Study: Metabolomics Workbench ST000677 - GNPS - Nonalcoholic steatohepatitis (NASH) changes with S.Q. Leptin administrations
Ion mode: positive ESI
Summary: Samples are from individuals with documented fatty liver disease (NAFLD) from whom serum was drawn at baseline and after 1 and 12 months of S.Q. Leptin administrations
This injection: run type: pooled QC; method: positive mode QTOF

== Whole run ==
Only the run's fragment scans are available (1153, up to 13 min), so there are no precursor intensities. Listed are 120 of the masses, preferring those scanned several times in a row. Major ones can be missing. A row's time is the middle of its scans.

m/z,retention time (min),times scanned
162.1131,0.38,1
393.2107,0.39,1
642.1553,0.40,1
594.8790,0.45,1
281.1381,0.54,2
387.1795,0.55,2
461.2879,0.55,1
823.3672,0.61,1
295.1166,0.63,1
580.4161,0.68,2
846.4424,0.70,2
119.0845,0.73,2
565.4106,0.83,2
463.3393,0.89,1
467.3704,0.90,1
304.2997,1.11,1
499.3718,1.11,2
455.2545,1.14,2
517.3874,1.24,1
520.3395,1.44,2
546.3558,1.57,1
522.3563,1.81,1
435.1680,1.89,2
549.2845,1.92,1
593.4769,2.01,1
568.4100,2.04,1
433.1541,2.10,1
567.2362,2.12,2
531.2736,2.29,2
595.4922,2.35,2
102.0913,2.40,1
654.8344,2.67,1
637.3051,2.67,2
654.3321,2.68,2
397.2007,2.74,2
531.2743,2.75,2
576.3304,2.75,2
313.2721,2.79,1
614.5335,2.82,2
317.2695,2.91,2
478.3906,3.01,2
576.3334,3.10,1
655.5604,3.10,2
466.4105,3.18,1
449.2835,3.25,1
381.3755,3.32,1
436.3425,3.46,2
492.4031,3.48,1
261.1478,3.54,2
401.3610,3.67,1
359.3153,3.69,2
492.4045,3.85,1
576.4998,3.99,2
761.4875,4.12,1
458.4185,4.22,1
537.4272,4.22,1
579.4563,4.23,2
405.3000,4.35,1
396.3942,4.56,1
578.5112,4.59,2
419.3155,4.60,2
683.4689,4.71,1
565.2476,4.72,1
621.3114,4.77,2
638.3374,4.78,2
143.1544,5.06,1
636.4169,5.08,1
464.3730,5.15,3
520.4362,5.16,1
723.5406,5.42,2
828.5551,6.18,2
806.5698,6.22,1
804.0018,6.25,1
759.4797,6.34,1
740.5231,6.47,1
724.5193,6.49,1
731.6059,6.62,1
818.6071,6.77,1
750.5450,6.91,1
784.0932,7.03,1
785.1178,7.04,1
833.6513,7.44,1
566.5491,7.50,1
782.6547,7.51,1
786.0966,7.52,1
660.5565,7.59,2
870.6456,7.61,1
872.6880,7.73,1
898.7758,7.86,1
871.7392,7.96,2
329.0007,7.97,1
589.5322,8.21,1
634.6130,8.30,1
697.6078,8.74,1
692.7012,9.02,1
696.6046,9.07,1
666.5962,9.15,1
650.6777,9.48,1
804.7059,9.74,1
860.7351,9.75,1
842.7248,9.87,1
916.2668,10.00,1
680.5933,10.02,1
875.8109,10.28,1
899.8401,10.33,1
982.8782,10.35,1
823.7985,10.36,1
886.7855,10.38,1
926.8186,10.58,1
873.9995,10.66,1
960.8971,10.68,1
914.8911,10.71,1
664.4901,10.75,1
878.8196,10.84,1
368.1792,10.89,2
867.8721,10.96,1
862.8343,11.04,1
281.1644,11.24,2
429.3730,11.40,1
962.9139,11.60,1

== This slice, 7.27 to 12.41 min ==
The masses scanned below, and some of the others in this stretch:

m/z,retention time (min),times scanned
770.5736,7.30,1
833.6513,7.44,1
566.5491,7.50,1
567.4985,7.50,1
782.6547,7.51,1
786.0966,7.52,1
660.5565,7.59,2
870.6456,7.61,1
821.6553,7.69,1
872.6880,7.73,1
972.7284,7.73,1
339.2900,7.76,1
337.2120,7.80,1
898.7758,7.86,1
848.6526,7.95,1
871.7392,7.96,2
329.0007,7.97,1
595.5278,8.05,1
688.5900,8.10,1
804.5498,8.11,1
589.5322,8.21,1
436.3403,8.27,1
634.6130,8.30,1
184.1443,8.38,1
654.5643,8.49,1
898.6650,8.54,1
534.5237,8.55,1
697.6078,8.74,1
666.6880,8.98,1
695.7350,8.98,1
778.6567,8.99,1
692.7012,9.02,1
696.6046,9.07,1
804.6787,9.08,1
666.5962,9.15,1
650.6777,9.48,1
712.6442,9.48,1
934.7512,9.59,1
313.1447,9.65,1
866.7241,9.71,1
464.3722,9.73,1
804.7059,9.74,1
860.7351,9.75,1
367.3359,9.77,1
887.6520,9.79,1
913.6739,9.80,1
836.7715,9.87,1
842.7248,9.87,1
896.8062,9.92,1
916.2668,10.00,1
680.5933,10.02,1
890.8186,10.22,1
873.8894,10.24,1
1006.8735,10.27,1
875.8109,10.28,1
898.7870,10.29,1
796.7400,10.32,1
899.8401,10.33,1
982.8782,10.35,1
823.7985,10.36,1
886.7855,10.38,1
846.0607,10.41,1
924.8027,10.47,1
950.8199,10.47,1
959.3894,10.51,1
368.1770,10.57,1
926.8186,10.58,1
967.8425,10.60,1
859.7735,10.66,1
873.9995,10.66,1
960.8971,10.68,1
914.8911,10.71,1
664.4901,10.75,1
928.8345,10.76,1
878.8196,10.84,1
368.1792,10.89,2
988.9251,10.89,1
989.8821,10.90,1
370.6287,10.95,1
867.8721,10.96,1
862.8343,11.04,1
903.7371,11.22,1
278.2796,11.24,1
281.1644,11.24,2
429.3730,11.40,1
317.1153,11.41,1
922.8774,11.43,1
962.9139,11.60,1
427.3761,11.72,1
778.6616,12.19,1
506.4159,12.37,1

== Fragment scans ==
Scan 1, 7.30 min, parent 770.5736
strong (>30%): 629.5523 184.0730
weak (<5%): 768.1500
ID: Tentative composition C43H81NO8P+. Estimated probability 0.74.
Peak formulas, by exact mass:
  m/z 184.0730 C5H15NO4P+
  m/z 629.5523 C41H73O4+

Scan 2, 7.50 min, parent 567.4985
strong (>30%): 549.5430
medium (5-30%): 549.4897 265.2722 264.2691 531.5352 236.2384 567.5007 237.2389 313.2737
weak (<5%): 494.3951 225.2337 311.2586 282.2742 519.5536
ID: Composition C35H67O5+; not identified further. Much of the strong signal is not assigned to this ion.

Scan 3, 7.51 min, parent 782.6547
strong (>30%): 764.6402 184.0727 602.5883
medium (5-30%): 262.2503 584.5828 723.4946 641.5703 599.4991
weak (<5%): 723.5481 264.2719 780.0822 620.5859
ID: Mass differences fit H2O to 764.6402, C6H12O6 to 602.5883.

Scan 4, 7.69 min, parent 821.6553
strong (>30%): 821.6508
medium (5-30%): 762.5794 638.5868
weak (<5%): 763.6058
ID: Likely the lipid SM 41:2;O2 (C46H91N2O6P, [M+Na]+). Estimated probability 0.88.
Peak formulas, by exact mass:
  m/z 762.5794 C43H82NNaO6P+ loss of C3H9N
  m/z 763.6058 C43H85N2NaO5P+ loss of C3H6O
  m/z 821.6508 C46H91N2NaO6P+ precursor

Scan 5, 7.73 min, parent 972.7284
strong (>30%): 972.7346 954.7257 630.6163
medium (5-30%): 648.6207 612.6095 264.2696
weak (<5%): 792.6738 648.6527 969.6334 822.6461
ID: Tentatively the lipid Hex2Cer 42:2;O2 (C54H101NO13, [M+H]+). Estimated probability 0.58.
Peak formulas, by exact mass:
  m/z 264.2696 C18H34N+
  m/z 612.6095 C42H78NO+
  m/z 630.6163 C42H80NO2+
  m/z 792.6738 C48H90NO7+
  m/z 954.7257 C54H100NO12+ loss of H2O
  m/z 972.7346 C54H102NO13+ precursor

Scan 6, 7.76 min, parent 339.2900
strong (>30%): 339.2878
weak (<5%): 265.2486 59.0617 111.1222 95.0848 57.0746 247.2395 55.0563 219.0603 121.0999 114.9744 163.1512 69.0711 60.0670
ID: C21H39O3+; most likely C21H38O3 as [M+H]+. No structure assigned.

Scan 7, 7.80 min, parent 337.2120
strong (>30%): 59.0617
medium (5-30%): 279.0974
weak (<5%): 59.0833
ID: Tentative composition C18H29N2O4+.

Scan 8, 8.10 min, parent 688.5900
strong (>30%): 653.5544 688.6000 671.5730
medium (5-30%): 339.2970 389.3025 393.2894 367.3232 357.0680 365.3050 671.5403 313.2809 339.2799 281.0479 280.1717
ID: Tentative composition C43H78NO5+.

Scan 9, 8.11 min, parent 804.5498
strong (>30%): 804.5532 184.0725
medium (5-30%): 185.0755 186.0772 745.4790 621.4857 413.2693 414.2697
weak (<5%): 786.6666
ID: Tentative composition C44H80NNaO8P+. Estimated probability 0.73.
Peak formulas, by exact mass:
  m/z 413.2693 C26H37O4+
  m/z 745.4790 C41H71NaO8P+ loss of C3H9N
  m/z 804.5532 C44H80NNaO8P+ precursor

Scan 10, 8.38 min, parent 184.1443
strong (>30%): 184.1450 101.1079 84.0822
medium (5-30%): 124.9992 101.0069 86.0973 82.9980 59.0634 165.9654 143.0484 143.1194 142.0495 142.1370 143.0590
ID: Tentative composition C9H18N3O+. This spectrum alone may not be enough to confirm it.

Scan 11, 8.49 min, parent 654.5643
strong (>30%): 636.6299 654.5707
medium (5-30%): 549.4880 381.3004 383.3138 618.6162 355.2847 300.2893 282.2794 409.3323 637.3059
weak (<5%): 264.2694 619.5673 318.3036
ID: Tentative composition C39H76NO6+.

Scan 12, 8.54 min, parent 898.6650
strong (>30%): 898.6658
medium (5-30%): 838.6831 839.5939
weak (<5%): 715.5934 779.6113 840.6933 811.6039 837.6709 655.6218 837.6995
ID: C52H94NNaO7P+; most likely C52H94NO7P as [M+Na]+. No structure assigned. Estimated probability 0.83.
Peak formulas, by exact mass:
  m/z 811.6039 C50H84O6P+
  m/z 839.5939 C49H85NaO7P+ loss of C3H9N
  m/z 898.6658 C52H94NNaO7P+ precursor

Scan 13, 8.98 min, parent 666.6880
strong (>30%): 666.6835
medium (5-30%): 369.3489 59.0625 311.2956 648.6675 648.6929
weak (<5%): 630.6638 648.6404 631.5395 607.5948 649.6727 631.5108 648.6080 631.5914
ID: Likely inorganic or metal-containing ion. Estimated probability 0.65.

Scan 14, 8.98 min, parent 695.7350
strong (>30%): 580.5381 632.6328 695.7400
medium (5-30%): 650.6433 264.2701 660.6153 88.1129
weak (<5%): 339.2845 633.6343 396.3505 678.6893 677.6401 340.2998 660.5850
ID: Likely inorganic or metal-containing ion. Estimated probability 0.80.

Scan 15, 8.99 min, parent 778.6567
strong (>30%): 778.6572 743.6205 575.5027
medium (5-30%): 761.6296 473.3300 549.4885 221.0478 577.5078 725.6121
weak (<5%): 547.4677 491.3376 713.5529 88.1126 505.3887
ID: Tentative composition C47H88NO7+.
Peak formulas, by exact mass:
  m/z 505.3887 C31H53O5+
  m/z 549.4885 C35H65O4+
  m/z 575.5027 C37H67O4+
  m/z 725.6121 C47H81O5+ loss of 2 H2O + NH3
  m/z 743.6205 C47H83O6+ loss of H2O + NH3
  m/z 761.6296 C47H85O7+ loss of NH3
  m/z 778.6572 C47H88NO7+ precursor

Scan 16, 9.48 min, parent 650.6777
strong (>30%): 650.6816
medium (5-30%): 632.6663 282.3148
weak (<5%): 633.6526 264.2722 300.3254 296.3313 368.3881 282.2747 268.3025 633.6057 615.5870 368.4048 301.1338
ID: Mass differences fit NH3 to 633.6526, H2O to 632.6663.

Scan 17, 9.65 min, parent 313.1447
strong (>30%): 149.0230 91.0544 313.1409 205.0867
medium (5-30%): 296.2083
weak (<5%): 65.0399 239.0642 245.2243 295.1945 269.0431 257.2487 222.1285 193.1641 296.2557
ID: Tentative formulas, best first: C19H21O4+ 0.72. If right, neutral C19H20O4, [M+H]+. If C19H21O4+: peaks explained: 205.0867 C12H13O3+, 149.0230 C8H5O3+, 91.0544 C7H7+.

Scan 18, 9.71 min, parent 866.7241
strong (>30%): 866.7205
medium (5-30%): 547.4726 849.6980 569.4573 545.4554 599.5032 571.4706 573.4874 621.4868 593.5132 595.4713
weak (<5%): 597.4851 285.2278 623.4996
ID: Lipid: TG 52:7 (C55H92O6, [M+NH4]+). Only the total of carbons and double bonds is known.
Peak formulas, by exact mass:
  m/z 545.4554 C35H61O4+
  m/z 547.4726 C35H63O4+
  m/z 569.4573 C37H61O4+
  m/z 571.4706 C37H63O4+
  m/z 573.4874 C37H65O4+
  m/z 593.5132 C37H69O5+
  m/z 595.4713 C39H63O4+
  m/z 597.4851 C39H65O4+
  m/z 599.5032 C39H67O4+
  m/z 621.4868 C41H65O4+
  m/z 849.6980 C55H93O6+ loss of NH3
  m/z 866.7205 C55H96NO6+ precursor

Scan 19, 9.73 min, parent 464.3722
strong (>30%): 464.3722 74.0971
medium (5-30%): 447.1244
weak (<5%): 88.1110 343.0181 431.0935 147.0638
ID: Tentative composition C28H50NO4+. Estimated probability 0.76.
Peak formulas, by exact mass:
  m/z 74.0971 C4H12N+
  m/z 464.3722 C28H50NO4+ precursor

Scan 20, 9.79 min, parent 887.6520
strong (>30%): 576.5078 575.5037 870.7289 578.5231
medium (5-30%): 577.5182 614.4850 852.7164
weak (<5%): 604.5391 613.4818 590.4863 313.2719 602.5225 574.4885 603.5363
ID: Elutes with scan 18, and the two masses fit one molecule, C55H92O6, as [M+NH4]+ there and [M+K]+ here. So this ion is probably C55H92KO6+.

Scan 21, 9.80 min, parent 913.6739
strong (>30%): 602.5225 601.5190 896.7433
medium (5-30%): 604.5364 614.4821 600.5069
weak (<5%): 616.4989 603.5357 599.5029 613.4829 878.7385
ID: Tentative composition C57H94KO6+.
Peak formulas, by exact mass:
  m/z 601.5190 C39H69O4+
  m/z 602.5225 C41H71K+•

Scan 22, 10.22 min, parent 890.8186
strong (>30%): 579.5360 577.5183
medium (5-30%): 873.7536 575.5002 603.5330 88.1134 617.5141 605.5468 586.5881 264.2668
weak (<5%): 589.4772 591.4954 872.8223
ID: Tentative composition C56H108NO6+. This spectrum alone may not be enough to confirm it. Estimated probability 0.69.
Peak formulas, by exact mass:
  m/z 575.5002 C37H67O4+
  m/z 577.5183 C37H69O4+
  m/z 579.5360 C37H71O4+
  m/z 603.5330 C39H71O4+

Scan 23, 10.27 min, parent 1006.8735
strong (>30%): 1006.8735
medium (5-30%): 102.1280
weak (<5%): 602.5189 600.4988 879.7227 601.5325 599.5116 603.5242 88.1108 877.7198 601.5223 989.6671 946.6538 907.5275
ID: By mass alone: 102.1280 C6H16N+.

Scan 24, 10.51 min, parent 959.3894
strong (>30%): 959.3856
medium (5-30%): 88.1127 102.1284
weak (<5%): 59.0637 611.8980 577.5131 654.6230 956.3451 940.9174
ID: By mass alone: 102.1284 C6H16N+, 88.1127 C5H14N+.

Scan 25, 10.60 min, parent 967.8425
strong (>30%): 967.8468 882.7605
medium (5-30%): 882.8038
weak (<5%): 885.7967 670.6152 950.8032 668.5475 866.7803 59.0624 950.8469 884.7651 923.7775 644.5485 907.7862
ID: Tentative composition C61H111N2O6+. Another ion of the same compound would help confirm this.

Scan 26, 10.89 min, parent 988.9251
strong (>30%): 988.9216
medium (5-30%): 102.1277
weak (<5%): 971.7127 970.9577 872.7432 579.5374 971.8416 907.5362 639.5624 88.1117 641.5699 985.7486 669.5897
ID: By mass alone: 102.1277 C6H16N+, 88.1117 C5H14N+.

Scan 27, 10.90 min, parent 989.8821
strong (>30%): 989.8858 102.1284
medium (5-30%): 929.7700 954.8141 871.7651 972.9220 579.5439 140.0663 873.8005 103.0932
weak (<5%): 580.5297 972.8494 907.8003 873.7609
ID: By mass alone: 102.1284 C6H16N+.

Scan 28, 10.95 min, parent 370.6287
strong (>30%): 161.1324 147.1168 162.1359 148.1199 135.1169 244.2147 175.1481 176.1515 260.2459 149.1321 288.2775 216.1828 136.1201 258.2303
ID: By mass alone: 161.1324 C12H17+, 149.1321 C11H17+, 147.1168 C11H15+, 135.1169 C10H15+.

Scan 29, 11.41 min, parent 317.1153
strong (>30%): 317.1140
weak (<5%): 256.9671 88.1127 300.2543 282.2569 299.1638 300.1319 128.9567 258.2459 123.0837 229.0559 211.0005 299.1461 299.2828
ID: By mass alone: 88.1127 C5H14N+.

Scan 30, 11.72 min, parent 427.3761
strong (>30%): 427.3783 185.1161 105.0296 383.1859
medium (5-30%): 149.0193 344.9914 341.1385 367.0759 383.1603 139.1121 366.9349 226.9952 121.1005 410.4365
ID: C26H51O4+; most likely C26H50O4 as [M+H]+. No structure assigned.

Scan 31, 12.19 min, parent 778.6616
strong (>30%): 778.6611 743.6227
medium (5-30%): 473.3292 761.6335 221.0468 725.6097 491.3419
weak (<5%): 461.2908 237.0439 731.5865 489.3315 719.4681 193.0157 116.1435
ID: Mass differences fit NH3 to 761.6335, H2O + NH3 to 743.6227.

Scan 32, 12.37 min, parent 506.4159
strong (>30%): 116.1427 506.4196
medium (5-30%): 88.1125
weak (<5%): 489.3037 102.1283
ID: By mass alone: 116.1427 C7H18N+, 88.1125 C5H14N+.

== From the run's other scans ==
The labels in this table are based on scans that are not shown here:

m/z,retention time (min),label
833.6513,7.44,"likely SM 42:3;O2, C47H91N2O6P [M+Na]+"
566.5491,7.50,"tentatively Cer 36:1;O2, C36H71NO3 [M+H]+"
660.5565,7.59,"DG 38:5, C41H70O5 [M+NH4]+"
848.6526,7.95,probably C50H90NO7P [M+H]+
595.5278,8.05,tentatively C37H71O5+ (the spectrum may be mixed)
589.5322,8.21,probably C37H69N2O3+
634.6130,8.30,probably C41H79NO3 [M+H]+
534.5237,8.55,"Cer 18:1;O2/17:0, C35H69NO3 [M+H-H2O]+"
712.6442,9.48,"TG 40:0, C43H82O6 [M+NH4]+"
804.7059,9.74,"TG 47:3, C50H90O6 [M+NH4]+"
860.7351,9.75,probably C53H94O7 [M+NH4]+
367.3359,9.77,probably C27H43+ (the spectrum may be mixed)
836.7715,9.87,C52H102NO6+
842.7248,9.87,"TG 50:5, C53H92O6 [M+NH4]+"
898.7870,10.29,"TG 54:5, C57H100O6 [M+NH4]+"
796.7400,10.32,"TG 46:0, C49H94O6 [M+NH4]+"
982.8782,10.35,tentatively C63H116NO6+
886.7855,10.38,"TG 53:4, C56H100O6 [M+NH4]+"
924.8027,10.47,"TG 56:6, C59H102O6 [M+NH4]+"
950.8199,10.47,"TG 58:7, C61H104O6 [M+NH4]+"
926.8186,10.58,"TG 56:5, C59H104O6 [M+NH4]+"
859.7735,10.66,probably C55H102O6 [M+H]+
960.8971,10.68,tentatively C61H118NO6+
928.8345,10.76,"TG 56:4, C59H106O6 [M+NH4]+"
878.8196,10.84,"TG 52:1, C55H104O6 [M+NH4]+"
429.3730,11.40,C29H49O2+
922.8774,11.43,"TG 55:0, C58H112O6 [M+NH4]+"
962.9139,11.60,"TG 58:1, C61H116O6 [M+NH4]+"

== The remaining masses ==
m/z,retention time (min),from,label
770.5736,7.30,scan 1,tentatively C43H81NO8P+
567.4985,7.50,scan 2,probably C35H67O5+ (the spectrum may be mixed)
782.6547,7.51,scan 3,unlabelled
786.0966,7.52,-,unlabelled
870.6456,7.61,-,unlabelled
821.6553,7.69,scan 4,"likely SM 41:2;O2, C46H91N2O6P [M+Na]+"
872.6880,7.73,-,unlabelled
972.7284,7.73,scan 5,"tentatively Hex2Cer 42:2;O2, C54H101NO13 [M+H]+"
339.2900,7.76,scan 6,probably C21H38O3 [M+H]+
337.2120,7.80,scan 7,tentatively C18H29N2O4+
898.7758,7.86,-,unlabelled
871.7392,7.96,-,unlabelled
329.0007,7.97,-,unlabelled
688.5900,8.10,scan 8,tentatively C43H78NO5+
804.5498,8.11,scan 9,tentatively C44H80NNaO8P+
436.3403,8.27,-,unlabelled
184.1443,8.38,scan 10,tentatively C9H18N3O+
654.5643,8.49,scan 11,tentatively C39H76NO6+
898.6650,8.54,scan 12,probably C52H94NO7P [M+Na]+
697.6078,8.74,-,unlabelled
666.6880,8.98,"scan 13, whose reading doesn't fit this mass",unlabelled
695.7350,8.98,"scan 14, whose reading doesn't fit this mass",unlabelled
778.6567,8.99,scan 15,tentatively C47H88NO7+
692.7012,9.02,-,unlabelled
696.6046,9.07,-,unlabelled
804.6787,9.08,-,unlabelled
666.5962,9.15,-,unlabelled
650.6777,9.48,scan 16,unlabelled
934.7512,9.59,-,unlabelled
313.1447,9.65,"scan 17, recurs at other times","unlabelled (perhaps background, or a peak's tail)"
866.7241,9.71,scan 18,"TG 52:7, C55H92O6 [M+NH4]+"
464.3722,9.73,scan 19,tentatively C28H50NO4+
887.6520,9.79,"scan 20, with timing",probably [M+K]+ of the molecule that gives 866.7241 (TG 52:7)
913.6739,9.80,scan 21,tentatively C57H94KO6+
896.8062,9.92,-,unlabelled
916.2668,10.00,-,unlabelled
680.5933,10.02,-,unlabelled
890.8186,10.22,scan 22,tentatively C56H108NO6+
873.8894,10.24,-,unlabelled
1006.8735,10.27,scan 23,unlabelled
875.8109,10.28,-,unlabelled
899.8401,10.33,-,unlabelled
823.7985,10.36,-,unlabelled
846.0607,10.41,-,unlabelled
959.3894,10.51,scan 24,unlabelled
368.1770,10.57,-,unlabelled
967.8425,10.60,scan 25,tentatively C61H111N2O6+
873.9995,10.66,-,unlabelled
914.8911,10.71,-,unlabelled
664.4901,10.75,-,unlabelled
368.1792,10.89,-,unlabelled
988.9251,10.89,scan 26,unlabelled
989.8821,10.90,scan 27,unlabelled
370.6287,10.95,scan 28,unlabelled
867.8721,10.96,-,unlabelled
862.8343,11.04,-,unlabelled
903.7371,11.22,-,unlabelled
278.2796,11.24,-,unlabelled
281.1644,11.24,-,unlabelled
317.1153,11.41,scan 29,unlabelled
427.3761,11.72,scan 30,probably C26H50O4 [M+H]+
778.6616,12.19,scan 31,unlabelled
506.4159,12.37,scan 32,unlabelled

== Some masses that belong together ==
- At 9.71 min, 2 masses probably come from one molecule, TG 52:7 (C55H92O6): 866.7241 [M+NH4]+ and 887.6520 [M+K]+.